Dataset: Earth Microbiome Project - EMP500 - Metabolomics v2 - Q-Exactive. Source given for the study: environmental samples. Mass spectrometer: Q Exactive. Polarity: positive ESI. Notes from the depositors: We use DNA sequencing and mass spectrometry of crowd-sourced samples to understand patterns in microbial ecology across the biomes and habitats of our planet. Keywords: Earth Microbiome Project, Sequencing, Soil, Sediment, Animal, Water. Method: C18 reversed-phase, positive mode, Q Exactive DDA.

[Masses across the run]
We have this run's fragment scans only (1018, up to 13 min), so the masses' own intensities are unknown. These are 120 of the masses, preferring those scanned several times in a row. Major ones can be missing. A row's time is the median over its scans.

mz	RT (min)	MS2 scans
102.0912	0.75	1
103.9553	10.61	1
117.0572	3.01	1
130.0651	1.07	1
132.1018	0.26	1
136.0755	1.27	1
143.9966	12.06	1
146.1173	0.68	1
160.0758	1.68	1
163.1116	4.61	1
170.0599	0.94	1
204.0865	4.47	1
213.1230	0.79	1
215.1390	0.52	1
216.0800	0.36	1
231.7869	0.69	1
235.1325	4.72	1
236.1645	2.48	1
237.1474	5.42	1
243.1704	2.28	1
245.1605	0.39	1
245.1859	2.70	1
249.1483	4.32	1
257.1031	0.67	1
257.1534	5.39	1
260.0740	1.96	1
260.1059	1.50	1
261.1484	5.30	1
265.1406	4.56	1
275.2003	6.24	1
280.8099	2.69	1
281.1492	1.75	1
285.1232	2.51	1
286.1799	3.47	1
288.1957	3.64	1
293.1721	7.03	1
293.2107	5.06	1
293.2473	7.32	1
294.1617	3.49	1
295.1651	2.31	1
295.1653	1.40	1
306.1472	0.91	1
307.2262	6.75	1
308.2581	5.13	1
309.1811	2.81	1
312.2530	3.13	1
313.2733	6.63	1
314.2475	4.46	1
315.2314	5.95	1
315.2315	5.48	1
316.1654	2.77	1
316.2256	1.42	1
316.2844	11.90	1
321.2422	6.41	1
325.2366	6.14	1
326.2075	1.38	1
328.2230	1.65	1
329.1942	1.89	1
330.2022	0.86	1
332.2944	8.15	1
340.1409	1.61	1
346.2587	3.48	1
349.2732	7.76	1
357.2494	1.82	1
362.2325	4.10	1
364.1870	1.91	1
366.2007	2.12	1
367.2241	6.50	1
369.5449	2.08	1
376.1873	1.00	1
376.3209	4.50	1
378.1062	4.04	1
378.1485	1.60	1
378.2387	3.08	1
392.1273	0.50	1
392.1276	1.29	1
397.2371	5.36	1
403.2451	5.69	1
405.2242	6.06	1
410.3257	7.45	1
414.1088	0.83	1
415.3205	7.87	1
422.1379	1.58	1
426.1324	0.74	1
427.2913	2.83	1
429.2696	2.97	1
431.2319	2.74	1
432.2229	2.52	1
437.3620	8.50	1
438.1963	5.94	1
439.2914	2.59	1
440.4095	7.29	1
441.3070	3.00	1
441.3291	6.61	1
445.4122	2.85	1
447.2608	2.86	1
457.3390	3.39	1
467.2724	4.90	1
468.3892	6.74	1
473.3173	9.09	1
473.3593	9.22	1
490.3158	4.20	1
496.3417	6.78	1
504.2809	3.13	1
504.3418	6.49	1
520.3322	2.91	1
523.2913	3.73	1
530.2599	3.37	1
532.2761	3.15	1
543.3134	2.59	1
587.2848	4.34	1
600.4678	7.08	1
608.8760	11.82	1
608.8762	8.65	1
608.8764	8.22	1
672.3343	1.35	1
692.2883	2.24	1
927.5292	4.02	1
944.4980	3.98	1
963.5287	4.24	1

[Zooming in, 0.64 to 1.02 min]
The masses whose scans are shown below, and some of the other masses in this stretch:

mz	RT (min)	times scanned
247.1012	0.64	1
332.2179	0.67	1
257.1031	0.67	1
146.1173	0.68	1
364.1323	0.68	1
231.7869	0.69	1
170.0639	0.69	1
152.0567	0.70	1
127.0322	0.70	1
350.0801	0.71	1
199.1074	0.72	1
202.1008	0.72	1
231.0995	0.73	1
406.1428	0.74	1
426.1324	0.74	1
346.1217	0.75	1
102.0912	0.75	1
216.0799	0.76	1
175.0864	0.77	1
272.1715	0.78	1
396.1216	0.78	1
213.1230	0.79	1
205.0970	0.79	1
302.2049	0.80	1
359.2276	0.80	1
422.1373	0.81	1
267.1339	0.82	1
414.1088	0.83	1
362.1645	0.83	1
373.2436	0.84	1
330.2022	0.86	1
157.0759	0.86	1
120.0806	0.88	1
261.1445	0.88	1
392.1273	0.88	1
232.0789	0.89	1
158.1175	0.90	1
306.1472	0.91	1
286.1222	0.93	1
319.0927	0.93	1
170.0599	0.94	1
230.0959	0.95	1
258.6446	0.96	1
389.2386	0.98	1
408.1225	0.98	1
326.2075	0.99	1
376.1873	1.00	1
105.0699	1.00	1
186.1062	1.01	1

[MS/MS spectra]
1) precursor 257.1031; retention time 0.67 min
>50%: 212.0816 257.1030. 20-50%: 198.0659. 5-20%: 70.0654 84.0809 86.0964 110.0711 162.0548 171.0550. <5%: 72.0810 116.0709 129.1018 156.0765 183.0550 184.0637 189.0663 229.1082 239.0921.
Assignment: Composition C13H13N4O2+; not identified further.
Peak assignments: 70.0654 = C4H8N+ (C9H5N3O2 lost); 110.0711 = C5H8N3+ (C8H5NO2 lost); 162.0548 = C9H8NO2+ (C4H5N3 lost); 171.0550 = C10H7N2O+ (C3H6N2O lost); 183.0550 = C11H7N2O+ (C2H6N2O lost); 198.0659 = C11H8N3O+ (C2H5NO lost); 212.0816 = C12H10N3O+ (CH3NO lost); 229.1082 = C12H13N4O+ (CO lost); 239.0921 = C13H11N4O+ (H2O lost); 257.1030 = C13H13N4O2+ precursor

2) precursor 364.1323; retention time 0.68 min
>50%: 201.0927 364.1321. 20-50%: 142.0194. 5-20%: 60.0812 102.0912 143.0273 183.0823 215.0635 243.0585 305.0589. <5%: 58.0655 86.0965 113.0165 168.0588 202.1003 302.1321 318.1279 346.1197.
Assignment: Ion formula probably C17H22N3O4S+.
Peak assignments: 58.0655 = C3H8N+; 60.0812 = C3H10N+; 86.0965 = C5H12N+; 102.0912 = C5H12NO+; 113.0165 = C4H5N2S+; 142.0194 = C5H6N2OS+•; 143.0273 = C5H7N2OS+; 168.0588 = C7H10N3S+ (C10H12O4 lost); 183.0823 = C8H13N3S+•; 202.1003 = C8H16N3OS+ (C9H6O3 lost); 215.0635 = C12H11N2S+ (C5H11NO4 lost); 243.0585 = C13H11N2OS+ (C4H11NO3 lost); 302.1321 = C16H20N3OS+ (CH2O3 lost); 305.0589 = C14H13N2O4S+ (C3H9N lost); 364.1321 = C17H22N3O4S+ precursor

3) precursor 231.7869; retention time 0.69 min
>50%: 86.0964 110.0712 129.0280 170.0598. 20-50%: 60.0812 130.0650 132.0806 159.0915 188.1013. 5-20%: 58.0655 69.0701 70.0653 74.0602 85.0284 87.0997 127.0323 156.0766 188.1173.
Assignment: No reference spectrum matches. No confident formula.

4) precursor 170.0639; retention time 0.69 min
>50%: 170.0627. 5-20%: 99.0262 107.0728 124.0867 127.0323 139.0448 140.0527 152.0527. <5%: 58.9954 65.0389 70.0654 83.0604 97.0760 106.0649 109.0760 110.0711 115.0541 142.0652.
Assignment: Composition C8H12NOS+; not identified further.
Peak assignments: 58.9954 = C2H3S+ (C6H9NO lost); 65.0389 = C5H5+ (C3H7NOS lost); 70.0654 = C4H8N+ (C4H4OS lost); 99.0262 = C5H7S+ (C3H5NO lost); 106.0649 = C7H8N+ (CH4OS lost); 107.0728 = C7H9N+•; 139.0448 = C7H9NS+•; 140.0527 = C7H10NS+ (CH2O lost); 152.0527 = C8H10NS+ (H2O lost); 170.0627 = C8H12NOS+ precursor

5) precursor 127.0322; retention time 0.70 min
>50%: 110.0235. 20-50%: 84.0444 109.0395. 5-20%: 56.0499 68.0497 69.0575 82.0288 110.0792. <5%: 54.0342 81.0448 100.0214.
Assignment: Ion formula probably C5H7N2S+. Possibly formed in the source.

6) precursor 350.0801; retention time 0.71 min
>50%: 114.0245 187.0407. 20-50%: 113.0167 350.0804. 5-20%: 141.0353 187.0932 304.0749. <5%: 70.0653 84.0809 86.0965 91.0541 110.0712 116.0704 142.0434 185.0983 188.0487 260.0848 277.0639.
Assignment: Ion C15H16N3O5S+; neutral C15H15N3O5S, RDBE 10; structure open.
Peak assignments: 70.0653 = C4H8N+; 110.0712 = C5H8N3+; 113.0167 = C4H5N2S+; 141.0353 = C5H7N3S+•; 304.0749 = C14H14N3O3S+ (CH2O2 lost); 350.0804 = C15H16N3O5S+ precursor

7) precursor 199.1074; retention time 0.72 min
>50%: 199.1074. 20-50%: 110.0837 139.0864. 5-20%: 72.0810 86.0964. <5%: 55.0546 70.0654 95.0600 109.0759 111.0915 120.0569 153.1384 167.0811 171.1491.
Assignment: Composition C9H15N2O3+; not identified further.
Peak assignments: 72.0810 = C4H10N+ (C5H5NO3 lost); 86.0964 = C5H12N+ (C4H3NO3 lost); 109.0759 = C6H9N2+ (C3H6O3 lost); 139.0864 = C7H11N2O+ (C2H4O2 lost); 199.1074 = C9H15N2O3+ precursor

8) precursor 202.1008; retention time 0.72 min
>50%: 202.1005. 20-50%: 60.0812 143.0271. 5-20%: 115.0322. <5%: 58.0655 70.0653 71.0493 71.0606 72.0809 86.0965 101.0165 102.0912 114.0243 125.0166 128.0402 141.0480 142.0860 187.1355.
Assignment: Ion formula probably C8H16N3OS+.
Peak assignments: 58.0655 = C3H8N+ (C5H8N2OS lost); 60.0812 = C3H10N+ (C5H6N2OS lost); 70.0653 = C4H8N+ (C4H8N2OS lost); 71.0606 = C3H7N2+ (C5H9NOS lost); 102.0912 = C5H12NO+ (C3H4N2S lost); 115.0322 = C4H7N2S+ (C4H9NO lost); 125.0166 = C5H5N2S+; 141.0480 = C6H9N2S+ (C2H7NO lost); 143.0271 = C5H7N2OS+ (C3H9N lost); 202.1005 = C8H16N3OS+ precursor

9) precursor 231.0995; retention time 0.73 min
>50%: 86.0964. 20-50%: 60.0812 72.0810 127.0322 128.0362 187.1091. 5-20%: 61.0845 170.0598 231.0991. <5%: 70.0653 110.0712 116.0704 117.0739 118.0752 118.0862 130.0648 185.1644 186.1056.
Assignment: Ion formula probably C9H16N3O2S+. What was isolated is the M+1 isotope of that ion.

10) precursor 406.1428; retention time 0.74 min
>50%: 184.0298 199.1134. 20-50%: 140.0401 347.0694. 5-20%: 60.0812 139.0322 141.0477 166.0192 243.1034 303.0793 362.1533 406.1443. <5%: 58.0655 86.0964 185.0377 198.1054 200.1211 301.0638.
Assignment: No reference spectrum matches. Candidate ion formulas, none certain: C19H24N3O5S+, score 0.86. The first would be C19H23N3O5S as [M+H]+. Assuming C19H24N3O5S+: assigned product ions: 362.1533 C18H24N3O3S+, 347.0694 C16H15N2O5S+, 303.0793 C15H15N2O3S+, 141.0477 C6H9N2S+, 139.0322 C6H7N2S+, 60.0812 C3H10N+. Neutral losses: C3H9N to 347.0694.

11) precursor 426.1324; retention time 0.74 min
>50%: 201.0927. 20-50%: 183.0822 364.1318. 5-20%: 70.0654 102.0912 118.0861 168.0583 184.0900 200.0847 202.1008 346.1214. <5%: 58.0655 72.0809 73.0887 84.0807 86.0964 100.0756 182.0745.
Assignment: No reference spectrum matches. Candidate ion formulas, none certain: C18H24N3O7S+, score 0.71. The first would be C18H23N3O7S as [M+H]+. Assuming C18H24N3O7S+: fragment formulas: 364.1318 C17H22N3O4S+, 346.1214 C17H20N3O3S+, 202.1008 C8H16N3OS+, 200.0847 C8H14N3OS+, 184.0900 C8H14N3S+, 182.0745 C8H12N3S+, 168.0583 C7H10N3S+, 118.0861 C5H12NO2+, 102.0912 C5H12NO+, 100.0756 C5H10NO+, 70.0654 C4H8N+.

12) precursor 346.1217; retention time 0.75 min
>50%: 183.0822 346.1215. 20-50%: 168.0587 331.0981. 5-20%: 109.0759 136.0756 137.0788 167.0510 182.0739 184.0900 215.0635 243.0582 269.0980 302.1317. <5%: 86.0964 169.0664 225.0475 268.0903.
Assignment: The ion is best explained as C17H20N3O3S+.
Peak assignments: 86.0964 = C5H12N+; 109.0759 = C6H9N2+; 136.0756 = C8H10NO+; 167.0510 = C7H9N3S+•; 168.0587 = C7H10N3S+ (C10H10O3 lost); 182.0739 = C8H12N3S+ (C9H8O3 lost); 183.0822 = C8H13N3S+•; 184.0900 = C8H14N3S+ (C9H6O3 lost); 215.0635 = C12H11N2S+ (C5H9NO3 lost); 225.0475 = C13H9N2S+ (C4H11NO3 lost); 243.0582 = C13H11N2OS+ (C4H9NO2 lost); 268.0903 = C15H14N3S+ (C2H6O3 lost); 269.0980 = C15H15N3S+•; 302.1317 = C16H20N3OS+ (CO2 lost); 331.0981 = C16H17N3O3S+•; 346.1215 = C17H20N3O3S+ precursor

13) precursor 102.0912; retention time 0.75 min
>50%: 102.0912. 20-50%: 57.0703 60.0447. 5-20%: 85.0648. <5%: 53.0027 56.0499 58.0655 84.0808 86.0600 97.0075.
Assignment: Composition C5H12NO+; not identified further. Possibly formed in the source.
Peak assignments: 57.0703 = C4H9+ (CH3NO lost); 60.0447 = C2H6NO+ (C3H6 lost); 84.0808 = C5H10N+ (H2O lost); 85.0648 = C5H9O+ (NH3 lost); 102.0912 = C5H12NO+ precursor

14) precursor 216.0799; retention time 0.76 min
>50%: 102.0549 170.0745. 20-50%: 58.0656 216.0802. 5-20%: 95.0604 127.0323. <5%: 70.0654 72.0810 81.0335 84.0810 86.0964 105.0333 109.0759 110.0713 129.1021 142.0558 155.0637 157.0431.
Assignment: Likely formula C8H13N3O2S ([M+H]+, ion C8H14N3O2S+). Likely class: Carboxylic acids and derivatives.
Peak assignments: 58.0656 = C3H8N+ (C5H6N2O2S lost); 95.0604 = C5H7N2+ (C3H7NO2S lost); 102.0549 = C4H8NO2+ (C4H6N2S lost); 109.0759 = C6H9N2+ (C2H5NO2S lost); 127.0323 = C5H7N2S+ (C3H7NO2 lost); 170.0745 = C7H12N3S+ (CH2O2 lost); 216.0802 = C8H14N3O2S+ precursor

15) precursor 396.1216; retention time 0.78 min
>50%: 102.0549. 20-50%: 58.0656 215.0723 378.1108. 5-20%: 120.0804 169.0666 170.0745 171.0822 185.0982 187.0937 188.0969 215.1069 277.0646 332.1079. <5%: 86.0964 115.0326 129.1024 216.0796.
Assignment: Ion formula probably C17H22N3O6S+.
Peak assignments: 58.0656 = C3H8N+; 86.0964 = C5H12N+; 102.0549 = C4H8NO2+; 120.0804 = C8H10N+; 129.1024 = C6H13N2O+; 169.0666 = C7H11N3S+•; 170.0745 = C7H12N3S+; 215.1069 = C14H15O2+ (C3H7N3O4S lost); 277.0646 = C13H13N2O3S+ (C4H9NO3 lost); 378.1108 = C17H20N3O5S+ (H2O lost)

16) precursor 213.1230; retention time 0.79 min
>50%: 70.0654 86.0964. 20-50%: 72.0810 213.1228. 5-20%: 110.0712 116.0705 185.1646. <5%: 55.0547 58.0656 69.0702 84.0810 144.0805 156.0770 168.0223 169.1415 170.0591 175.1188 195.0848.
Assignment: Composition C10H17N2O3+; not identified further. Likely class: Carboxylic acids and derivatives.
Peak assignments: 70.0654 = C4H8N+ (C6H9NO3 lost); 72.0810 = C4H10N+ (C6H7NO3 lost); 86.0964 = C5H12N+ (C5H5NO3 lost); 116.0705 = C5H10NO2+ (C5H7NO lost); 213.1228 = C10H17N2O3+ precursor

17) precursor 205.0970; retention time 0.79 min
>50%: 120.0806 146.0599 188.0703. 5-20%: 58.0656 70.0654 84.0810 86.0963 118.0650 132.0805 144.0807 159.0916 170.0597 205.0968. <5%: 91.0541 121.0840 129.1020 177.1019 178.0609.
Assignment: Composition C11H13N2O2+; not identified further.
Peak assignments: 58.0656 = C3H8N+ (C8H5NO2 lost); 70.0654 = C4H8N+ (C7H5NO2 lost); 84.0810 = C5H10N+ (C6H3NO2 lost); 118.0650 = C8H8N+ (C3H5NO2 lost); 120.0806 = C8H10N+ (C3H3NO2 lost); 132.0805 = C9H10N+ (C2H3NO2 lost); 144.0807 = C10H10N+ (CH3NO2 lost); 146.0599 = C9H8NO+ (C2H5NO lost); 159.0916 = C10H11N2+ (CH2O2 lost); 170.0597 = C11H8NO+ (H2O + NH3 lost); 177.1019 = C10H13N2O+ (CO lost); 188.0703 = C11H10NO2+ (NH3 lost); 205.0968 = C11H13N2O2+ precursor
Ranked candidates for C11H12N2O2 [M+H]+: O=C1CNC(=O)C(Cc2ccccc2)N1 0.12; something else 0.88

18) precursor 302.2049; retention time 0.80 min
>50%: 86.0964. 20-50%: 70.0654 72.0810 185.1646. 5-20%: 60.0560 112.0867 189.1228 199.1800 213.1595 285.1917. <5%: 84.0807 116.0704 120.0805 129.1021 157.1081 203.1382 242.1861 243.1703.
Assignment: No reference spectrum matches. No confident formula. Small ions: 86.0964 C5H12N+, 72.0810 C4H10N+, 70.0654 C4H8N+. Possible markers: 86.0964 (leucine or isoleucine immonium), 70.0654 (proline immonium).

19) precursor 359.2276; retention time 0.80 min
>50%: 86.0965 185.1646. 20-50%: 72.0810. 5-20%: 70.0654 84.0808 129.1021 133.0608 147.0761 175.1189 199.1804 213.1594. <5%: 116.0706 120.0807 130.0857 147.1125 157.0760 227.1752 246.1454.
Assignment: Likely formula C16H30N4O5 ([M+H]+, ion C16H31N4O5+). Likely class: Polypeptides.
Peak assignments: 70.0654 = C4H8N+; 72.0810 = C4H10N+; 84.0808 = C5H10N+; 86.0965 = C5H12N+; 129.1021 = C6H13N2O+; 133.0608 = C4H9N2O3+; 147.0761 = C5H11N2O3+; 175.1189 = C6H15N4O2+ (C10H16O3 lost); 185.1646 = C10H21N2O+ (C6H10N2O4 lost); 199.1804 = C11H23N2O+ (C5H8N2O4 lost); 213.1594 = C11H21N2O2+ (C5H10N2O3 lost); 227.1752 = C12H23N2O2+ (C4H8N2O3 lost)

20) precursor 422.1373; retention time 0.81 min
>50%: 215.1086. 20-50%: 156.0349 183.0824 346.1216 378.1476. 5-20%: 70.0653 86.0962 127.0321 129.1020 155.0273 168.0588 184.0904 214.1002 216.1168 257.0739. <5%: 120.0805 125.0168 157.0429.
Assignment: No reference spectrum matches. Candidate ion formulas, none certain: C19H24N3O6S+, score 0.63. The first would be C19H23N3O6S as [M+H]+. Assuming C19H24N3O6S+: fragments: 378.1476 C18H24N3O4S+, 346.1216 C17H20N3O3S+, 257.0739 C14H13N2OS+, 216.1168 C9H18N3OS+, 214.1002 C9H16N3OS+, 184.0904 C8H14N3S+, 168.0588 C7H10N3S+, 157.0429 C6H9N2OS+, 155.0273 C6H7N2OS+, 129.1020 C6H13N2O+, 127.0321 C5H7N2S+, 125.0168 C5H5N2S+, 120.0805 C8H10N+, 86.0962 C5H12N+, 70.0653 C4H8N+. Neutral losses: CO2 to 378.1476.

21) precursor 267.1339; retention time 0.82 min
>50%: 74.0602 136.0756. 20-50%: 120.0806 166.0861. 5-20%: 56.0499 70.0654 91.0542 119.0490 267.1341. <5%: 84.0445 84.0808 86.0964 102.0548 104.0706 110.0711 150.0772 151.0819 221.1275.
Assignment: Tentative: H-Thr-Phe-OH (C13H18N2O4, [M+H]+), CC(O)C(N)C(=O)NC(Cc1ccccc1)C(=O)O, or a close isomer. Belongs to Organic acids and derivatives / Carboxylic acids and derivatives.
Peak assignments: 56.0499 = C3H6N+; 70.0654 = C4H8N+ (C9H11NO4 lost); 74.0602 = C3H8NO+ (C10H11NO3 lost); 84.0445 = C4H6NO+ (C9H13NO3 lost); 84.0808 = C5H10N+ (C8H9NO4 lost); 86.0964 = C5H12N+ (C8H7NO4 lost); 91.0542 = C7H7+ (C6H12N2O4 lost); 102.0548 = C4H8NO2+ (C9H11NO2 lost); 120.0806 = C8H10N+ (C5H9NO4 lost); 136.0756 = C8H10NO+ (C5H9NO3 lost); 166.0861 = C9H12NO2+ (C4H7NO2 lost); 221.1275 = C12H17N2O2+ (CH2O2 lost); 267.1341 = C13H19N2O4+ precursor

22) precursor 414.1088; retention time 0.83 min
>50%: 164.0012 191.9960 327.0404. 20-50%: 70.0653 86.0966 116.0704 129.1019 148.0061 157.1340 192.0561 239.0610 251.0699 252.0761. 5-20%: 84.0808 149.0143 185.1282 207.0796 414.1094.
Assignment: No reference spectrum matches. Candidate ion formulas, none certain: C18H21N3NaO5S+, score 0.13. Small ions: 129.1019 C6H13N2O+, 116.0704 C5H10NO2+, 86.0966 C5H12N+, 84.0808 C5H10N+, 70.0653 C4H8N+. Possible markers: 86.0966 (leucine or isoleucine immonium), 84.0808 (lysine or pipecolate immonium), 70.0653 (proline immonium).

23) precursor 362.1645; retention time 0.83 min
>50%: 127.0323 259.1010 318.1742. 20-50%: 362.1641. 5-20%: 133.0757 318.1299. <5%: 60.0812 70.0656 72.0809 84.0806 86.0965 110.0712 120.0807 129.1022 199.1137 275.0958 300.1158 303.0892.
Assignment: Ion formula probably C17H24N5O2S+.
Peak assignments: 60.0812 = C3H10N+; 127.0323 = C5H7N2S+; 133.0757 = C8H9N2+; 259.1010 = C13H15N4S+ (C4H9NO2 lost); 275.0958 = C13H15N4OS+ (C4H9NO lost); 300.1158 = C16H18N3OS+ (CH6N2O lost); 318.1742 = C16H24N5S+ (CO2 lost); 362.1641 = C17H24N5O2S+ precursor

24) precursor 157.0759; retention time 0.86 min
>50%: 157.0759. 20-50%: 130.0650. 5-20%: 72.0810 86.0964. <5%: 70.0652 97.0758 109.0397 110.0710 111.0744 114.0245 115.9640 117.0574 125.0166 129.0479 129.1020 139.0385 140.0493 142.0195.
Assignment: Likely formula C10H8N2 ([M+H]+, ion C10H9N2+).
Peak assignments: 130.0650 = C9H8N+ (HCN lost); 157.0759 = C10H9N2+ precursor

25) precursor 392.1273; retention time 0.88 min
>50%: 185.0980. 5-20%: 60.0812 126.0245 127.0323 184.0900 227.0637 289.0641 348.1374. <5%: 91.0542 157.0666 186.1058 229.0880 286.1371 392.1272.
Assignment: C18H22N3O5S+ fits the precursor's mass; [M+H]+ of C18H21N3O5S. Structure not assigned.
Peak assignments: 60.0812 = C3H10N+; 126.0245 = C5H6N2S+•; 127.0323 = C5H7N2S+; 184.0900 = C8H14N3S+; 186.1058 = C8H16N3S+; 227.0637 = C13H11N2S+ (C5H11NO5 lost); 289.0641 = C14H13N2O3S+ (C4H9NO2 lost); 348.1374 = C17H22N3O3S+ (CO2 lost); 392.1272 = C18H22N3O5S+ precursor

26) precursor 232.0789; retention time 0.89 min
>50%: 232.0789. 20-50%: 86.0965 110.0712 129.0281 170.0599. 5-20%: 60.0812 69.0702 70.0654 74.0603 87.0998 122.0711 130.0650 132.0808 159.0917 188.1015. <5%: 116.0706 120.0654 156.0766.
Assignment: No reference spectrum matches. No confident formula. Small ions: 159.0917 C10H11N2+, 156.0766 C6H10N3O2+, 132.0808 C9H10N+, 130.0650 C9H8N+, 122.0711 C6H8N3+, 120.0654 C4H10NO3+, 116.0706 C5H10NO2+, 110.0712 C5H8N3+, 74.0603 C3H8NO+, 70.0654 C4H8N+, 60.0812 C3H10N+. Possible markers: 159.0917 (tryptophan immonium), 130.0650 (indole methylene), 110.0712 (histidine immonium).

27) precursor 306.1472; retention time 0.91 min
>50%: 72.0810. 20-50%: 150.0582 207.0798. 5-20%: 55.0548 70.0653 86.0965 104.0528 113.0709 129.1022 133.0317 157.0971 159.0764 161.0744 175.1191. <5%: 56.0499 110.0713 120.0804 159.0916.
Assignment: Likely formula C12H23N3O4S ([M+H]+, ion C12H24N3O4S+). Likely class: Carboxylic acids and derivatives.
Peak assignments: 55.0548 = C4H7+; 56.0499 = C3H6N+; 70.0653 = C4H8N+; 72.0810 = C4H10N+; 86.0965 = C5H12N+; 104.0528 = C4H10NS+; 110.0713 = C5H8N3+ (C7H16O4S lost); 113.0709 = C5H9N2O+ (C7H15NO3S lost); 129.1022 = C6H13N2O+ (C6H11NO3S lost); 133.0317 = C5H9O2S+ (C7H15N3O2 lost); 150.0582 = C5H12NO2S+ (C7H12N2O2 lost); 157.0971 = C7H13N2O2+ (C5H11NO2S lost); 159.0764 = C6H11N2O3+ (C6H13NOS lost); 159.0916 = C10H11N2+; 161.0744 = C6H13N2OS+ (C6H11NO3 lost); 207.0798 = C7H15N2O3S+ (C5H9NO lost)
Ranked candidates for C12H23N3O4S [M+H]+: Val-Gly-Met, CSCCC(NC(=O)CNC(=O)C(N)C(C)C)C(=O)O 0.23; Gly-Val-Met, CSCCC(NC(=O)C(NC(=O)CN)C(C)C)C(=O)O 0.10; something else 0.67

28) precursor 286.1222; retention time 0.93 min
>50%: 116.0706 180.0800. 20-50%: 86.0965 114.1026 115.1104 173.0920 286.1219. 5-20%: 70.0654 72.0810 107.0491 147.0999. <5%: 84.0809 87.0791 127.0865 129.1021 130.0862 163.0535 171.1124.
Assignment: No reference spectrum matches. Candidate ion formulas, none certain: C12H20N3O3S+, score 0.24. Small ions: 173.0920 C7H13N2O3+, 116.0706 C5H10NO2+, 114.1026 C5H12N3+, 107.0491 C7H7O+, 86.0965 C5H12N+, 72.0810 C4H10N+, 70.0654 C4H8N+. Possible markers: 86.0965 (leucine or isoleucine immonium), 70.0654 (proline immonium).

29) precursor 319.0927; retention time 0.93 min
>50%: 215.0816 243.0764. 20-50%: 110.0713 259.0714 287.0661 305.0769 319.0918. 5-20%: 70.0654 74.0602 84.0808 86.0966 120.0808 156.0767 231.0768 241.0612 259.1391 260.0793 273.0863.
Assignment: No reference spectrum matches. Candidate ion formulas, none certain: C15H15N2O6+, score 0.69. The first would be C15H14N2O6 as [M+H]+. Assuming C15H15N2O6+: fragment formulas: 305.0769 C14H13N2O6+, 287.0661 C14H11N2O5+, 273.0863 C14H13N2O4+, 259.0714 C13H11N2O4+, 243.0764 C13H11N2O3+, 241.0612 C13H9N2O3+, 231.0768 C12H11N2O3+, 215.0816 C12H11N2O2+, 120.0808 C8H10N+, 84.0808 C5H10N+, 74.0602 C3H8NO+, 70.0654 C4H8N+. Neutral losses: CH4O to 287.0661, CH2O2 to 273.0863, C2H4O2 to 259.0714.

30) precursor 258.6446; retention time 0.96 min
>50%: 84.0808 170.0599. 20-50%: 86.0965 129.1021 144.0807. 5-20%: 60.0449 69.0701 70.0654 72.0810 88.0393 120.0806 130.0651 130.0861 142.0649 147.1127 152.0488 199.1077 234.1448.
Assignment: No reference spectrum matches. No confident formula.

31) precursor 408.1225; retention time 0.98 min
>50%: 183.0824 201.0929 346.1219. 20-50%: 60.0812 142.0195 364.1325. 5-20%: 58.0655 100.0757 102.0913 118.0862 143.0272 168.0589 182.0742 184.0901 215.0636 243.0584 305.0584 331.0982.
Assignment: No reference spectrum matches. Candidate ion formulas, none certain: C18H22N3O6S+, score 0.55. The first would be C18H21N3O6S as [M+H]+. Assuming C18H22N3O6S+: fragments: 364.1325 C17H22N3O4S+, 346.1219 C17H20N3O3S+, 305.0584 C14H13N2O4S+, 243.0584 C13H11N2OS+, 215.0636 C12H11N2S+, 184.0901 C8H14N3S+, 182.0742 C8H12N3S+, 168.0589 C7H10N3S+, 143.0272 C5H7N2OS+, 118.0862 C5H12NO2+, 102.0913 C5H12NO+, 100.0757 C5H10NO+, 60.0812 C3H10N+, 58.0655 C3H8N+. Neutral losses: CO2 to 364.1325.

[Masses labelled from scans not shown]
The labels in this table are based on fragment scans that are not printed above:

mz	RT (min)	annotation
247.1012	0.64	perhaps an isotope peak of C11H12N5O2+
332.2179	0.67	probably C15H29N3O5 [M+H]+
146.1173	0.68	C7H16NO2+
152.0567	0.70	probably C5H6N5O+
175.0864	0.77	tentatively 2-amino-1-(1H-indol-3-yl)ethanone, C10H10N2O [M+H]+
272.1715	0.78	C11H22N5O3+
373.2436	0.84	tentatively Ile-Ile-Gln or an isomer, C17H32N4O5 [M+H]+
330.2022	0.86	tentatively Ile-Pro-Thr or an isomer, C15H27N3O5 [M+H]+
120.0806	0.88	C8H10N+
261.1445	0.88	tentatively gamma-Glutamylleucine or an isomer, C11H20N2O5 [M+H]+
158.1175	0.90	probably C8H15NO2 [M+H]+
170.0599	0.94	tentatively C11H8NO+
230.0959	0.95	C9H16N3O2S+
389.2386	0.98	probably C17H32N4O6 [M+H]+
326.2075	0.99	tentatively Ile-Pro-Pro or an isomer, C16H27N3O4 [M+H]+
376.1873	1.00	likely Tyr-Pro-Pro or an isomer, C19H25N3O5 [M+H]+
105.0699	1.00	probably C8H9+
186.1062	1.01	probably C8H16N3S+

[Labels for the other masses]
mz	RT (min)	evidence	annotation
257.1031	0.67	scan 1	C13H13N4O2+
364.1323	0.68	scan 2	tentatively C17H22N3O4S+
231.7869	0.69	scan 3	unknown
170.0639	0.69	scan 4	C8H12NOS+
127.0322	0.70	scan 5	tentatively C5H7N2S+
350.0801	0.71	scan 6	C15H16N3O5S+
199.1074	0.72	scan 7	C9H15N2O3+
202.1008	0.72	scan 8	tentatively C8H16N3OS+
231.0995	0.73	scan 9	perhaps an isotope peak of C9H16N3O2S+
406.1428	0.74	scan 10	unknown
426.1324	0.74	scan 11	unknown
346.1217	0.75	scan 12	C17H20N3O3S+
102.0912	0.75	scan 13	C5H12NO+
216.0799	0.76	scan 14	probably C8H13N3O2S [M+H]+
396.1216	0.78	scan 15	tentatively C17H22N3O6S+
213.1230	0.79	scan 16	C10H17N2O3+
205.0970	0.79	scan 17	C11H13N2O2+
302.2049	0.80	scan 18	unknown
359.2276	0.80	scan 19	probably C16H30N4O5 [M+H]+
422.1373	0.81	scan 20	unknown
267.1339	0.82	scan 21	tentatively H-Thr-Phe-OH or an isomer, C13H18N2O4 [M+H]+
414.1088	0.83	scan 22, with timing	probably [M+Na]+ of the molecule that gives 392.1273 (C18H21N3O5S)
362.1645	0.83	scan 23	tentatively C17H24N5O2S+
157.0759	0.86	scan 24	probably C10H8N2 [M+H]+
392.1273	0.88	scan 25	probably C18H21N3O5S [M+H]+
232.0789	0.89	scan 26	unknown
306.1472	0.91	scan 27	probably C12H23N3O4S [M+H]+
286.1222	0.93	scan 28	unknown
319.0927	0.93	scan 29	unknown
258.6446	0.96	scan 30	unknown
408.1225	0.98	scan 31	unknown

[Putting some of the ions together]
- At 0.88 min, 2 masses probably come from one molecule, C18H21N3O5S: 392.1273 [M+H]+ and 414.1088 [M+Na]+.